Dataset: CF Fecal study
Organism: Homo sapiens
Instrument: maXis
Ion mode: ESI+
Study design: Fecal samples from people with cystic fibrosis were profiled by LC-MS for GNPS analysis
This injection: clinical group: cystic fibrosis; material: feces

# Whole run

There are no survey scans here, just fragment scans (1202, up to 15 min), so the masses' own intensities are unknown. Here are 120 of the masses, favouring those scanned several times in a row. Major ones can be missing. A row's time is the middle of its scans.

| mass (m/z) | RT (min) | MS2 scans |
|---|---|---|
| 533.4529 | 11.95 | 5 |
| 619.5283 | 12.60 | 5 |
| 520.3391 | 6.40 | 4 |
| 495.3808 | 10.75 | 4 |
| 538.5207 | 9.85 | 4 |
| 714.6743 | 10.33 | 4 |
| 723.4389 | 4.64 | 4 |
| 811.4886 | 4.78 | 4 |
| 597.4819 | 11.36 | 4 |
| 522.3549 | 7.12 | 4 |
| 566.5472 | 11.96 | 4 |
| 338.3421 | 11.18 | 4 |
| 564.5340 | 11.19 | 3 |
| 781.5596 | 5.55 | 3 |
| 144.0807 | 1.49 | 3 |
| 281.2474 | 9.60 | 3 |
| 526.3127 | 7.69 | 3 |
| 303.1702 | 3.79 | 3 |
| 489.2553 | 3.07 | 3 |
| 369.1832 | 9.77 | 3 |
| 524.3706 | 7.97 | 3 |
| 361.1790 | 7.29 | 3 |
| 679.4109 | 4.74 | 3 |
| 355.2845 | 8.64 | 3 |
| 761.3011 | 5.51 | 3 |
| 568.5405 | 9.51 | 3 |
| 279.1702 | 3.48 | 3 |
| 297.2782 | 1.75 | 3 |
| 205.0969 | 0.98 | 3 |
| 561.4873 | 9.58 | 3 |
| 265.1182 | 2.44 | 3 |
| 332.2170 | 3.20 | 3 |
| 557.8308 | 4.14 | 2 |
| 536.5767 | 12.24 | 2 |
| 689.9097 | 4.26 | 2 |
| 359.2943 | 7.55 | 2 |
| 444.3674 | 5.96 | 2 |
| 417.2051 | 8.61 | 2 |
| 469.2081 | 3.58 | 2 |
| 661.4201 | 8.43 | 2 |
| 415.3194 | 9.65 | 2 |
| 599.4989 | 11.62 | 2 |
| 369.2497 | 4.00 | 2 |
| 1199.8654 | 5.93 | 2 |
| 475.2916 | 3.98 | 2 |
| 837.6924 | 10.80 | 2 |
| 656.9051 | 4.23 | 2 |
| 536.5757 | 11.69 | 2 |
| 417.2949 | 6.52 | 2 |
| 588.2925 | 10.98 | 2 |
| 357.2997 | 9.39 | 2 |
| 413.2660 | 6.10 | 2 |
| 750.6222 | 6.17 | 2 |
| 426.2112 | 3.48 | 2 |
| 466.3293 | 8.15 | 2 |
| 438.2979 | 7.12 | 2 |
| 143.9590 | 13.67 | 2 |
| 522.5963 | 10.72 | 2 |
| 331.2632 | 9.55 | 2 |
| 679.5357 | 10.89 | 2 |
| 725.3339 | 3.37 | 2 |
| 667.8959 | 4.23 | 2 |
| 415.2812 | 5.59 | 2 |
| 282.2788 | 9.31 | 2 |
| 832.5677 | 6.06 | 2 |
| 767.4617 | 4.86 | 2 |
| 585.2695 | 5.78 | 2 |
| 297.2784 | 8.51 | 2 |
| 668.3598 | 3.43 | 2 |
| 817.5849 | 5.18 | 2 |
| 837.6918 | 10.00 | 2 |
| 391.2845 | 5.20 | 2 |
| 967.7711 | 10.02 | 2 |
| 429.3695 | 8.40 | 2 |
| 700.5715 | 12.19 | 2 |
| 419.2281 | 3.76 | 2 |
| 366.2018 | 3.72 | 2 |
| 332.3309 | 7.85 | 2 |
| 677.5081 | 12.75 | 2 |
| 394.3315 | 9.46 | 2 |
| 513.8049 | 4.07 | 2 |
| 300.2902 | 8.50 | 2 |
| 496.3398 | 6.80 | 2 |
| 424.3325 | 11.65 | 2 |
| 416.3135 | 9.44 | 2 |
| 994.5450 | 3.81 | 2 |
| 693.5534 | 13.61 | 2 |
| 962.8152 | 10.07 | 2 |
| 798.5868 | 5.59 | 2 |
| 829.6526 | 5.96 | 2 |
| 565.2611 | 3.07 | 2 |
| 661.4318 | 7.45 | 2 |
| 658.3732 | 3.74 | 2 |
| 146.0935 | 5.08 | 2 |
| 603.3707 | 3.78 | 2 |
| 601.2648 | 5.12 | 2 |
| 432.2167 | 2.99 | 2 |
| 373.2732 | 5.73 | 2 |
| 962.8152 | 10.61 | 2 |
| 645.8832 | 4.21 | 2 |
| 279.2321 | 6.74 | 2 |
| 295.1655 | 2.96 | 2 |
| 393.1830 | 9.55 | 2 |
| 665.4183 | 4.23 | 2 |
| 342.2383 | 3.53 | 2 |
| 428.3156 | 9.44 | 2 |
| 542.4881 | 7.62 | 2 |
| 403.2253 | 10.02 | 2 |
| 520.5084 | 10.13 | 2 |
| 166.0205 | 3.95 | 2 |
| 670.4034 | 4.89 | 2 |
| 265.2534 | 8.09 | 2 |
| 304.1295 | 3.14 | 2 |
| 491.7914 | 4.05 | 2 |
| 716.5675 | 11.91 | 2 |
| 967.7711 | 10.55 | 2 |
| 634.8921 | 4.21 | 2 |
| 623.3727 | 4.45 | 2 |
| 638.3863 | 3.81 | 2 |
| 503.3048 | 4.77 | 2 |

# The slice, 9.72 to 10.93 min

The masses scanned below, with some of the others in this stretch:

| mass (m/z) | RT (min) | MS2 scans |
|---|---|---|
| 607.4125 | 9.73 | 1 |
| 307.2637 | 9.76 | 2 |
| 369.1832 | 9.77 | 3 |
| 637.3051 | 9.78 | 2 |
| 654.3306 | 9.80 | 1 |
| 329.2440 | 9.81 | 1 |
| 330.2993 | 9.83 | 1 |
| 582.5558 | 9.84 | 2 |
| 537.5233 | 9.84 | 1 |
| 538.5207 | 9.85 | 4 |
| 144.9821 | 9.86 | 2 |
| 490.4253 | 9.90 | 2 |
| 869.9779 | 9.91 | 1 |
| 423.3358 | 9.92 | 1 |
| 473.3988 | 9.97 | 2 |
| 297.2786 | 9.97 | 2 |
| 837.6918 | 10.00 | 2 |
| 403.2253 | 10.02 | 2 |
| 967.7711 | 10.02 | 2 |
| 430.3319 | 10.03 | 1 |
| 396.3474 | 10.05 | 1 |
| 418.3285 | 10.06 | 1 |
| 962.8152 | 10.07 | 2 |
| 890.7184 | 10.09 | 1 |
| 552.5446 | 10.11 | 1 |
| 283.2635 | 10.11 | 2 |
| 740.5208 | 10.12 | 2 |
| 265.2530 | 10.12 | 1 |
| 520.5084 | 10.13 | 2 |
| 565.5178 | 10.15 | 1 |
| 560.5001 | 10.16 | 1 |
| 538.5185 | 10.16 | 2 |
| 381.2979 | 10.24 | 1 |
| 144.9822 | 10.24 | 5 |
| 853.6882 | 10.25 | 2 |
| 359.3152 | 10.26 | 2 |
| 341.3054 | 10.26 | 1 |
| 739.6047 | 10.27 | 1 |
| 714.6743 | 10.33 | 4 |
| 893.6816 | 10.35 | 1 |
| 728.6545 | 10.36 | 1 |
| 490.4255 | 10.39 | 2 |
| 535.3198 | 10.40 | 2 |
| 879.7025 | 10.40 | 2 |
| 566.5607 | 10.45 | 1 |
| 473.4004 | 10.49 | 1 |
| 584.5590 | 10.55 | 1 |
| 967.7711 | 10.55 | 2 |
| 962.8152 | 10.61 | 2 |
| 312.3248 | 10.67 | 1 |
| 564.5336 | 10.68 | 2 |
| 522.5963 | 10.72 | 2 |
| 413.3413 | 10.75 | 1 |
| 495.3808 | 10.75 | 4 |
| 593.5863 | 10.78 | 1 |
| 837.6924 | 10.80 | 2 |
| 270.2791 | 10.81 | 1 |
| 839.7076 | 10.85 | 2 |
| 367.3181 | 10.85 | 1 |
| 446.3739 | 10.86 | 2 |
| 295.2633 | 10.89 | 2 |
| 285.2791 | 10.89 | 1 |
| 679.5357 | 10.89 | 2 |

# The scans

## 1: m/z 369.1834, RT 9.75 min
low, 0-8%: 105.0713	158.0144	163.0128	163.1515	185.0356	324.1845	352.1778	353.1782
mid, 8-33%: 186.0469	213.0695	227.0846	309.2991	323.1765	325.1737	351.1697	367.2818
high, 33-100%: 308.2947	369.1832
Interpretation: Ion formula probably C21H25N2O4+. This scan alone may not settle the call.

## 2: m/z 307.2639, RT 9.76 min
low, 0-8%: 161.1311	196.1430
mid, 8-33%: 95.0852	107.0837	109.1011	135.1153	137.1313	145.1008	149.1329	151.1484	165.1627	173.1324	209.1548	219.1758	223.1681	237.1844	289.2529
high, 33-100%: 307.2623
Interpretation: Probably FA 20:3, C20H34O2, as [M+H]+.

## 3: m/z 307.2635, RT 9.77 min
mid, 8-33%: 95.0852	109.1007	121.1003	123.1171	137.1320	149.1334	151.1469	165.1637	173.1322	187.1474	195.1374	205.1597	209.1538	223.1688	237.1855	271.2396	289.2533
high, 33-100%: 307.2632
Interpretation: Ion C20H35O2+, likely [M+H]+ of C20H34O2; structure open.
Annotated peaks: 95.0852 = C7H11+; 109.1007 = C8H13+; 121.1003 = C9H13+; 123.1171 = C9H15+; 137.1320 = C10H17+; 149.1334 = C11H17+; 165.1637 = C12H21+; 195.1374 = C12H19O2+; 205.1597 = C14H21O+; 209.1538 = C13H21O2+ (C7H14 lost); 223.1688 = C14H23O2+ (C6H12 lost); 237.1855 = C15H25O2+ (C5H10 lost); 289.2533 = C20H33O+ (H2O lost); 307.2632 = C20H35O2+ (precursor)

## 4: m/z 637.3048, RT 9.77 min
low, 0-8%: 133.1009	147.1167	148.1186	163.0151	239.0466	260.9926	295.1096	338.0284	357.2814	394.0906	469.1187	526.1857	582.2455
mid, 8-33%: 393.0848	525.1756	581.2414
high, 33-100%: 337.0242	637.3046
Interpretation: Ion formula probably C33H51O8P2+.
Annotated peaks: 133.1009 = C10H13+; 147.1167 = C11H15+; 163.0151 = C5H8O4P+; 239.0466 = C11H12O4P+; 260.9926 = C5H11O8P2+; 295.1096 = C15H20O4P+; 393.0848 = C15H23O8P2+; 469.1187 = C21H27O8P2+; 526.1857 = C25H36O8P2+•; 581.2414 = C29H43O8P2+ (C4H8 lost); 637.3046 = C33H51O8P2+ (precursor)

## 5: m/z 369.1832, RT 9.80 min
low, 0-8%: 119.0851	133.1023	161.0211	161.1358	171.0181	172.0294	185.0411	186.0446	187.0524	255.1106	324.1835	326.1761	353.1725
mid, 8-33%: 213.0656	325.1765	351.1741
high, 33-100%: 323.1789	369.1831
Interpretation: Ion formula probably C21H25N2O4+. This scan alone may not settle the call.

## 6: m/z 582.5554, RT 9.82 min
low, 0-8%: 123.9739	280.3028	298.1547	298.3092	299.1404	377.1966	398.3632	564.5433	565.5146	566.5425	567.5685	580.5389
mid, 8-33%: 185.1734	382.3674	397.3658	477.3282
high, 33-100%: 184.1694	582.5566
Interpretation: Formula candidates: C35H72N3O3+ 0.09.

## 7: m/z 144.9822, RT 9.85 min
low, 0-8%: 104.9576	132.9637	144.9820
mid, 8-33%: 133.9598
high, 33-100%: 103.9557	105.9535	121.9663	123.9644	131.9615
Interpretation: Likely inorganic or metal-containing ion.

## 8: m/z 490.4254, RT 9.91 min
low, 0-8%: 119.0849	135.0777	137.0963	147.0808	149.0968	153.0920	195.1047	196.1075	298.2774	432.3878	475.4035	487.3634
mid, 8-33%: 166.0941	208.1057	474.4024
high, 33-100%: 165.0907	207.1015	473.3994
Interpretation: [M+NH4]+ of C31H52O3; probably alpha-TOCHOPHERYL ACETATE, CC(=O)Oc1c(C)c(C)c2c(c1C)CCC(C)(CCCC(C)CCCC(C)CCCC(C)C)O2 or a near isomer.
Annotated peaks: 137.0963 = C9H13O+; 147.0808 = C10H11O+; 149.0968 = C10H13O+; 165.0907 = C10H13O2+; 207.1015 = C12H15O3+; 473.3994 = C31H53O3+ (NH3 lost)

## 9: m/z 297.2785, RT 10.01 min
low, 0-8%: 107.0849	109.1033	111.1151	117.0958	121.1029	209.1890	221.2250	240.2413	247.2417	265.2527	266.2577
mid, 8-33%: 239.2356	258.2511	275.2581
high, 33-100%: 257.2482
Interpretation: Tentatively the lipid FA 18:1 methyl ester (C19H36O2, [M+H]+).
Annotated peaks: 209.1890 = C14H25O+ (C5H12O lost); 239.2356 = C16H31O+ (C3H6O lost); 247.2417 = C18H31+; 257.2482 = C16H33O2+ (C3H4 lost)

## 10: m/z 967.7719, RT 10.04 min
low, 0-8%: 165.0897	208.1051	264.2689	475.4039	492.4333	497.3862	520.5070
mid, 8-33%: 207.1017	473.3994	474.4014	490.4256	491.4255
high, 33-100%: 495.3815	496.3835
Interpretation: Composition C62H104NaO6+; not identified further.
Annotated peaks: 207.1017 = C12H15O3+; 473.3994 = C31H53O3+; 491.4255 = C35H55O+

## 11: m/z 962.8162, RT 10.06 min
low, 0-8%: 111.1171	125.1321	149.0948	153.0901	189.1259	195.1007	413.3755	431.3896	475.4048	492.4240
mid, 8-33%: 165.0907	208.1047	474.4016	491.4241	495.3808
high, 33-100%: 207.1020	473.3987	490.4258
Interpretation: [2M+NH4]+ of C31H52O3; a weak lead is alpha-TOCHOPHERYL ACETATE, CC(=O)Oc1c(C)c(C)c2c(c1C)CCC(C)(CCCC(C)CCCC(C)CCCC(C)C)O2 or something close to it. This ion alone may not settle the call.
Annotated peaks: 111.1171 = C8H15+; 165.0907 = C10H13O2+; 195.1007 = C11H15O3+; 207.1020 = C12H15O3+; 473.3987 = C31H53O3+; 490.4258 = C31H56NO3+; 491.4241 = C35H55O+; 492.4240 = C27H58NO6+; 495.3808 = C33H51O3+

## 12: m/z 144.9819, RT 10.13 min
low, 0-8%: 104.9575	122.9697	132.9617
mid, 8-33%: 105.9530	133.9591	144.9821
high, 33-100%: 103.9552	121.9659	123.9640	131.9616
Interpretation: Likely inorganic or metal-containing ion.

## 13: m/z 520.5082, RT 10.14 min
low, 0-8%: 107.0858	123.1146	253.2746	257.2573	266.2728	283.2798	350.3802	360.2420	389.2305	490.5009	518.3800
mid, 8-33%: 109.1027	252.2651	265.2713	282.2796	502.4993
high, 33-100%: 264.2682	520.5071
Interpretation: Composition C34H66NO2+; not identified further.
Annotated peaks: 107.0858 = C8H11+; 264.2682 = C18H34N+; 282.2796 = C18H36NO+; 490.5009 = C33H64NO+ (CH2O lost); 502.4993 = C34H64NO+ (H2O lost); 520.5071 = C34H66NO2+ (precursor)

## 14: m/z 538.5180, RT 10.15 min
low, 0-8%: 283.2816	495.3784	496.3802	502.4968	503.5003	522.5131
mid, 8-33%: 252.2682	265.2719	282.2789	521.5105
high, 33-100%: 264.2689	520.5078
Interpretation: [M+H]+ of Cer 18:1;O2/16:0, C34H67NO3 (rule-based lipid annotation).
Annotated peaks: 252.2682 = C17H34N+; 264.2689 = C18H34N+; 282.2789 = C18H36NO+; 502.4968 = C34H64NO+ (2 H2O lost); 520.5078 = C34H66NO2+ (H2O lost)

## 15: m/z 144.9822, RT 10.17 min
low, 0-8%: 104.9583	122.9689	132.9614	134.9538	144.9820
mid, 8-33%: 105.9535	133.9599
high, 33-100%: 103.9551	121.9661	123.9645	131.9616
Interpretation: Likely inorganic or metal-containing ion.

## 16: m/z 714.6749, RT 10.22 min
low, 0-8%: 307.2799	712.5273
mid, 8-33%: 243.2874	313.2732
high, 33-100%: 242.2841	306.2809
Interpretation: Formula candidates: C47H88NO3+ 0.72. Assuming C47H88NO3+: peaks explained: 313.2732 C19H37O3+, 306.2809 C20H36NO+, 242.2841 C16H36N+.

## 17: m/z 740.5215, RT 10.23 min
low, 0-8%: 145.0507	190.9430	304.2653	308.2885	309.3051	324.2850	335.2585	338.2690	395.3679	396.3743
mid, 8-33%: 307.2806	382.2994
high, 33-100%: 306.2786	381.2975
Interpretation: Ion C41H75NO8P+, likely [M+H]+ of C41H74NO8P; structure open. Likely class: Glycerophospholipids.
Annotated peaks: 306.2786 = C20H36NO+; 381.2975 = C23H41O4+; 395.3679 = C29H47+

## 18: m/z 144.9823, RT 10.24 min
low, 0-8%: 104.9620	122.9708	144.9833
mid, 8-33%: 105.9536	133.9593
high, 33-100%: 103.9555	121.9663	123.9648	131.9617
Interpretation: Likely inorganic or metal-containing ion.

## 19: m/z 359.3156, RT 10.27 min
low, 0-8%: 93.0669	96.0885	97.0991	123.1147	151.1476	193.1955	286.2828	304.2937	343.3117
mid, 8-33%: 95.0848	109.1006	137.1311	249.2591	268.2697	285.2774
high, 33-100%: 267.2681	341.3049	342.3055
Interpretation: Probably MG 18:0, C21H42O4, as [M+H]+.
Annotated peaks: 95.0848 = C7H11+; 109.1006 = C8H13+; 249.2591 = C18H33+; 267.2681 = C18H35O+ (C3H8O3 lost); 285.2774 = C18H37O2+ (C3H6O2 lost); 341.3049 = C21H41O3+ (H2O lost)

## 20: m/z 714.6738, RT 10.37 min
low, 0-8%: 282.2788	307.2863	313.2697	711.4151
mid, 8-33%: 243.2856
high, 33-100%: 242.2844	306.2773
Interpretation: Formula candidates: C47H88NO3+ 0.53. Assuming C47H88NO3+: assigned product ions: 306.2773 C20H36NO+, 282.2788 C18H36NO+, 242.2844 C16H36N+.

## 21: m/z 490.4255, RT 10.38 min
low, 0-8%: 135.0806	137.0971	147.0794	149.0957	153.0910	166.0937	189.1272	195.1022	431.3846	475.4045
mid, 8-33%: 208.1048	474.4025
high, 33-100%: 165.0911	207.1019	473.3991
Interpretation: Level 3: C31H52O3 | [M+NH4]+ | alpha-TOCHOPHERYL ACETATE or isomer | CC(=O)Oc1c(C)c(C)c2c(c1C)CCC(C)(CCCC(C)CCCC(C)CCCC(C)C)O2 Chain, branch and double-bond positions are not determined.
Annotated peaks: 135.0806 = C9H11O+; 147.0794 = C10H11O+; 149.0957 = C10H13O+; 153.0910 = C9H13O2+; 165.0911 = C10H13O2+; 189.1272 = C13H17O+; 195.1022 = C11H15O3+; 207.1019 = C12H15O3+

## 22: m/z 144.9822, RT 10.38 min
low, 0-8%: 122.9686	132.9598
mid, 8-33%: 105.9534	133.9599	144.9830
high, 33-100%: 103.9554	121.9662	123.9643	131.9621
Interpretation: Likely inorganic or metal-containing ion.

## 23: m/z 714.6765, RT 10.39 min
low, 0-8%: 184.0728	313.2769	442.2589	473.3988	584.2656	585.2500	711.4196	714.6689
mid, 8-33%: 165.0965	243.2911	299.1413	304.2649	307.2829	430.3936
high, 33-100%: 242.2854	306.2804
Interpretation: Formula candidates: C47H88NO3+ 0.66. If right, neutral C47H84O3, [M+NH4]+. Assuming C47H88NO3+: fragments: 473.3988 C31H53O3+, 306.2804 C20H36NO+, 304.2649 C20H34NO+, 242.2854 C16H36N+.

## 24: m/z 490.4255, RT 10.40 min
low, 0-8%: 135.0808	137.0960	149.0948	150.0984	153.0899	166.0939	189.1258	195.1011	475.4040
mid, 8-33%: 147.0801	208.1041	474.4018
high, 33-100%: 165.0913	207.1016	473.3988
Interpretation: [M+NH4]+ of C31H52O3; probably alpha-TOCHOPHERYL ACETATE, CC(=O)Oc1c(C)c(C)c2c(c1C)CCC(C)(CCCC(C)CCCC(C)CCCC(C)C)O2 or a near isomer.
Annotated peaks: 147.0801 = C10H11O+; 153.0899 = C9H13O2+; 165.0913 = C10H13O2+; 207.1016 = C12H15O3+; 473.3988 = C31H53O3+ (NH3 lost)

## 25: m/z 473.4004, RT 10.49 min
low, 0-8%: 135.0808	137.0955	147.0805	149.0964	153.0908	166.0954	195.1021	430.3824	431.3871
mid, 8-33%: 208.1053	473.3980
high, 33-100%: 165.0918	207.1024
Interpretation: C31H52O3, [M+H]+: alpha-TOCHOPHERYL ACETATE or an isomer (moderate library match). CC(=O)Oc1c(C)c(C)c2c(c1C)CCC(C)(CCCC(C)CCCC(C)CCCC(C)C)O2 The spectrum does not place double bonds or branches.
Annotated peaks: 135.0808 = C9H11O+; 137.0955 = C9H13O+; 147.0805 = C10H11O+; 149.0964 = C10H13O+; 153.0908 = C9H13O2+; 165.0918 = C10H13O2+; 207.1024 = C12H15O3+; 431.3871 = C29H51O2+ (C2H2O lost); 473.3980 = C31H53O3+ (precursor)

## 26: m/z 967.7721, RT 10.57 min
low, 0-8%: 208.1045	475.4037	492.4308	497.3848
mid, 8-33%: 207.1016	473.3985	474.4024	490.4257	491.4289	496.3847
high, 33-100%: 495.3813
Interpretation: Elutes with scan 25, and the two masses fit one molecule, C31H52O3, as [M+H]+ there and [2M+Na]+ here. So this ion is probably C62H104NaO6+.
Annotated peaks: 207.1016 = C12H15O3+; 491.4289 = C28H59O6+

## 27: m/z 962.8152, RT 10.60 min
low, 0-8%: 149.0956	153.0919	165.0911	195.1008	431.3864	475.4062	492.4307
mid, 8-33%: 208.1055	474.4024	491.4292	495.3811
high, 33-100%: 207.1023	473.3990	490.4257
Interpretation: Composition C62H108NO6+; not identified further. This ion alone may not settle the call.
Annotated peaks: 165.0911 = C10H13O2+; 207.1023 = C12H15O3+; 473.3990 = C31H53O3+; 490.4257 = C31H56NO3+; 495.3811 = C33H51O3+

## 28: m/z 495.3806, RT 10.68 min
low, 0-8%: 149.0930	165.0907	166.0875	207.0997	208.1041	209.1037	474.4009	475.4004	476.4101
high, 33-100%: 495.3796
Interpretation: Ion formula probably C31H52NaO3+.

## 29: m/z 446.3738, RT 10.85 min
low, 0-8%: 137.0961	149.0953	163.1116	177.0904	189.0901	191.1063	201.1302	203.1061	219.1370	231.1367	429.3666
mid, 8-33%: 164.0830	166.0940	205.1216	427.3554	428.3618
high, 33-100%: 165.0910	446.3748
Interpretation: C27H48N3O2+ fits the precursor's mass; [M+H]+ of C27H47N3O2. Structure not assigned.
Annotated peaks: 137.0961 = C9H13O+; 149.0953 = C10H13O+; 165.0910 = C10H13O2+; 189.0901 = C12H13O2+; 191.1063 = C12H15O2+; 203.1061 = C13H15O2+; 205.1216 = C13H17O2+; 427.3554 = C27H45N3O+•; 428.3618 = C27H46N3O+ (H2O lost); 446.3748 = C27H48N3O2+ (precursor)

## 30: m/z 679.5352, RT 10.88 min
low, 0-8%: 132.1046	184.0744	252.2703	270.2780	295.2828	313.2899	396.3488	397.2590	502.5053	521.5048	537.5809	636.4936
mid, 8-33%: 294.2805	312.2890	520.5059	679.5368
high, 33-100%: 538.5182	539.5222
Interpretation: Ion C36H76N2O7P+, likely [M+H]+ of C36H75N2O7P; structure open.
Annotated peaks: 184.0744 = C5H15NO4P+; 270.2780 = C17H36NO+; 294.2805 = C19H36NO+; 312.2890 = C19H38NO2+; 520.5059 = C34H66NO2+; 521.5048 = C33H65N2O2+; 538.5182 = C34H68NO3+; 636.4936 = C34H71NO7P+ (C2H5N lost); 679.5368 = C36H76N2O7P+ (precursor)

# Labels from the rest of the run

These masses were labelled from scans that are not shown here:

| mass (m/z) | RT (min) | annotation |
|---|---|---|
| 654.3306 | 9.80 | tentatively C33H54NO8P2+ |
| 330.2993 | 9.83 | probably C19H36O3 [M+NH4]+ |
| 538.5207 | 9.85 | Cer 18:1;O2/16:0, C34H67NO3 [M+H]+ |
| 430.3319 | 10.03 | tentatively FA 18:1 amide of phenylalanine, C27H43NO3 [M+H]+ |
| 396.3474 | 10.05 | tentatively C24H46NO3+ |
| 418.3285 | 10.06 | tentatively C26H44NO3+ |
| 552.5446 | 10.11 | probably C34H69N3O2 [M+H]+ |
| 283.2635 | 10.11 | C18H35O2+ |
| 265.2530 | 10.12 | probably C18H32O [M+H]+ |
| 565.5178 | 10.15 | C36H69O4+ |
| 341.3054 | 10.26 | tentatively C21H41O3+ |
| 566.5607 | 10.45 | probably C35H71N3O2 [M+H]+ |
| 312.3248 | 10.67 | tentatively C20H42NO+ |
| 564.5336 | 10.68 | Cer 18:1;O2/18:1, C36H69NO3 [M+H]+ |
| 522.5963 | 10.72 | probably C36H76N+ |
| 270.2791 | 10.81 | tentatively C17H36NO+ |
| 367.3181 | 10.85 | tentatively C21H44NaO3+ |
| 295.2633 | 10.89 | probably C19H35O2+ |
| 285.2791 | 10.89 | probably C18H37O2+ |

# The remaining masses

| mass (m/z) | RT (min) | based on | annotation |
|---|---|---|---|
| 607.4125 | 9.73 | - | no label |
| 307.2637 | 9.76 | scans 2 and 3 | likely FA 20:3, C20H34O2 [M+H]+ |
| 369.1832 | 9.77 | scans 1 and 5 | tentatively C21H25N2O4+ |
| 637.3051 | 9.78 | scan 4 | tentatively C33H51O8P2+ |
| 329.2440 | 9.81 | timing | probably [M+Na]+ of the molecule that gives 307.2637 (likely FA 20:3) |
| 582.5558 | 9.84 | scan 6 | no label |
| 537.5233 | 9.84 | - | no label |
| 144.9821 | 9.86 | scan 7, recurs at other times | probably an inorganic or metal-containing ion (perhaps background, or a peak's tail) |
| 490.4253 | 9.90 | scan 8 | likely alpha-TOCHOPHERYL ACETATE or an isomer, C31H52O3 [M+NH4]+ |
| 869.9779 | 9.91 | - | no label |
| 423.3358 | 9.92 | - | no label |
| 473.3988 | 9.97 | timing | probably [M+H]+ of the molecule that gives 490.4253 (likely alpha-TOCHOPHERYL ACETATE or an isomer) |
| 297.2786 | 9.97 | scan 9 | tentatively FA 18:1 methyl ester, C19H36O2 [M+H]+ |
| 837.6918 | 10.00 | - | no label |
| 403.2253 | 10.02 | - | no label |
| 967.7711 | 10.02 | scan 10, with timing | probably [2M+Na]+ of the molecule that gives 962.8152 (tentatively alpha-TOCHOPHERYL ACETATE or an isomer) |
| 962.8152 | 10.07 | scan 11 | tentatively alpha-TOCHOPHERYL ACETATE or an isomer, C31H52O3 [2M+NH4]+ |
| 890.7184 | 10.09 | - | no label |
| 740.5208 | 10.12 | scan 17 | probably C41H74NO8P [M+H]+ |
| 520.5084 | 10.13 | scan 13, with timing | probably [M+H-H2O]+ of the molecule that gives 538.5185 (Cer 18:1;O2/16:0) |
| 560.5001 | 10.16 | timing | probably [M+Na]+ of the molecule that gives 538.5185 (Cer 18:1;O2/16:0) |
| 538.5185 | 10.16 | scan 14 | Cer 18:1;O2/16:0, C34H67NO3 [M+H]+ |
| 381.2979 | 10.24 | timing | probably [M+Na]+ of the molecule that gives 359.3152 (likely MG 18:0) |
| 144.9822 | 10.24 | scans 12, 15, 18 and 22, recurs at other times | probably an inorganic or metal-containing ion (perhaps background, or a peak's tail) |
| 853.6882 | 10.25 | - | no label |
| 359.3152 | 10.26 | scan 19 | likely MG 18:0, C21H42O4 [M+H]+ |
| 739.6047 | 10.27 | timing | probably [2M+Na]+ of the molecule that gives 359.3152 (likely MG 18:0) |
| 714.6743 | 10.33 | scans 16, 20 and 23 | no label |
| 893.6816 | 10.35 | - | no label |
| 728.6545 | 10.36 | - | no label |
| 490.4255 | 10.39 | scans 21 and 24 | likely alpha-TOCHOPHERYL ACETATE or an isomer, C31H52O3 [M+NH4]+ |
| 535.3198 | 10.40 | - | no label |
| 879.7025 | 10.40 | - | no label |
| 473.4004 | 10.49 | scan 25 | tentatively alpha-TOCHOPHERYL ACETATE or an isomer, C31H52O3 [M+H]+ |
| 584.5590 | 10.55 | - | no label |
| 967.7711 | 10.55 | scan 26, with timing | probably [2M+Na]+ of the molecule that gives 473.4004 (tentatively alpha-TOCHOPHERYL ACETATE or an isomer) |
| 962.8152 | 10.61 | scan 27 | probably C62H108NO6+ |
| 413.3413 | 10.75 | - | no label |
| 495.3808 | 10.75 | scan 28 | tentatively C31H52NaO3+ |
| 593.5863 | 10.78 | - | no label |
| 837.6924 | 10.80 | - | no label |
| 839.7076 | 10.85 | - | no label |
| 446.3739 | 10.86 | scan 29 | probably C27H47N3O2 [M+H]+ |
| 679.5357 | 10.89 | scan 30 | probably C36H75N2O7P [M+H]+ |

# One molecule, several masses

- At 9.76 min, 2 masses probably come from one molecule, likely FA 20:3 (C20H34O2): 307.2637 [M+H]+ and 329.2440 [M+Na]+.
- At 9.90 min, 2 masses probably come from one molecule, likely alpha-TOCHOPHERYL ACETATE or an isomer (C31H52O3): 490.4253 [M+NH4]+ and 473.3988 [M+H]+.
- At 10.07 min, 2 masses probably come from one molecule, tentatively alpha-TOCHOPHERYL ACETATE or an isomer (C31H52O3): 962.8152 [2M+NH4]+ and 967.7711 [2M+Na]+.
- At 10.16 min, 3 masses probably come from one molecule, Cer 18:1;O2/16:0 (C34H67NO3): 538.5185 [M+H]+, 560.5001 [M+Na]+ and 520.5084 [M+H-H2O]+.
- At 10.26 min, 3 masses probably come from one molecule, likely MG 18:0 (C21H42O4): 359.3152 [M+H]+, 381.2979 [M+Na]+ and 739.6047 [2M+Na]+.
- At 10.49 min, 2 masses probably come from one molecule, tentatively alpha-TOCHOPHERYL ACETATE or an isomer (C31H52O3): 473.4004 [M+H]+ and 967.7711 [2M+Na]+.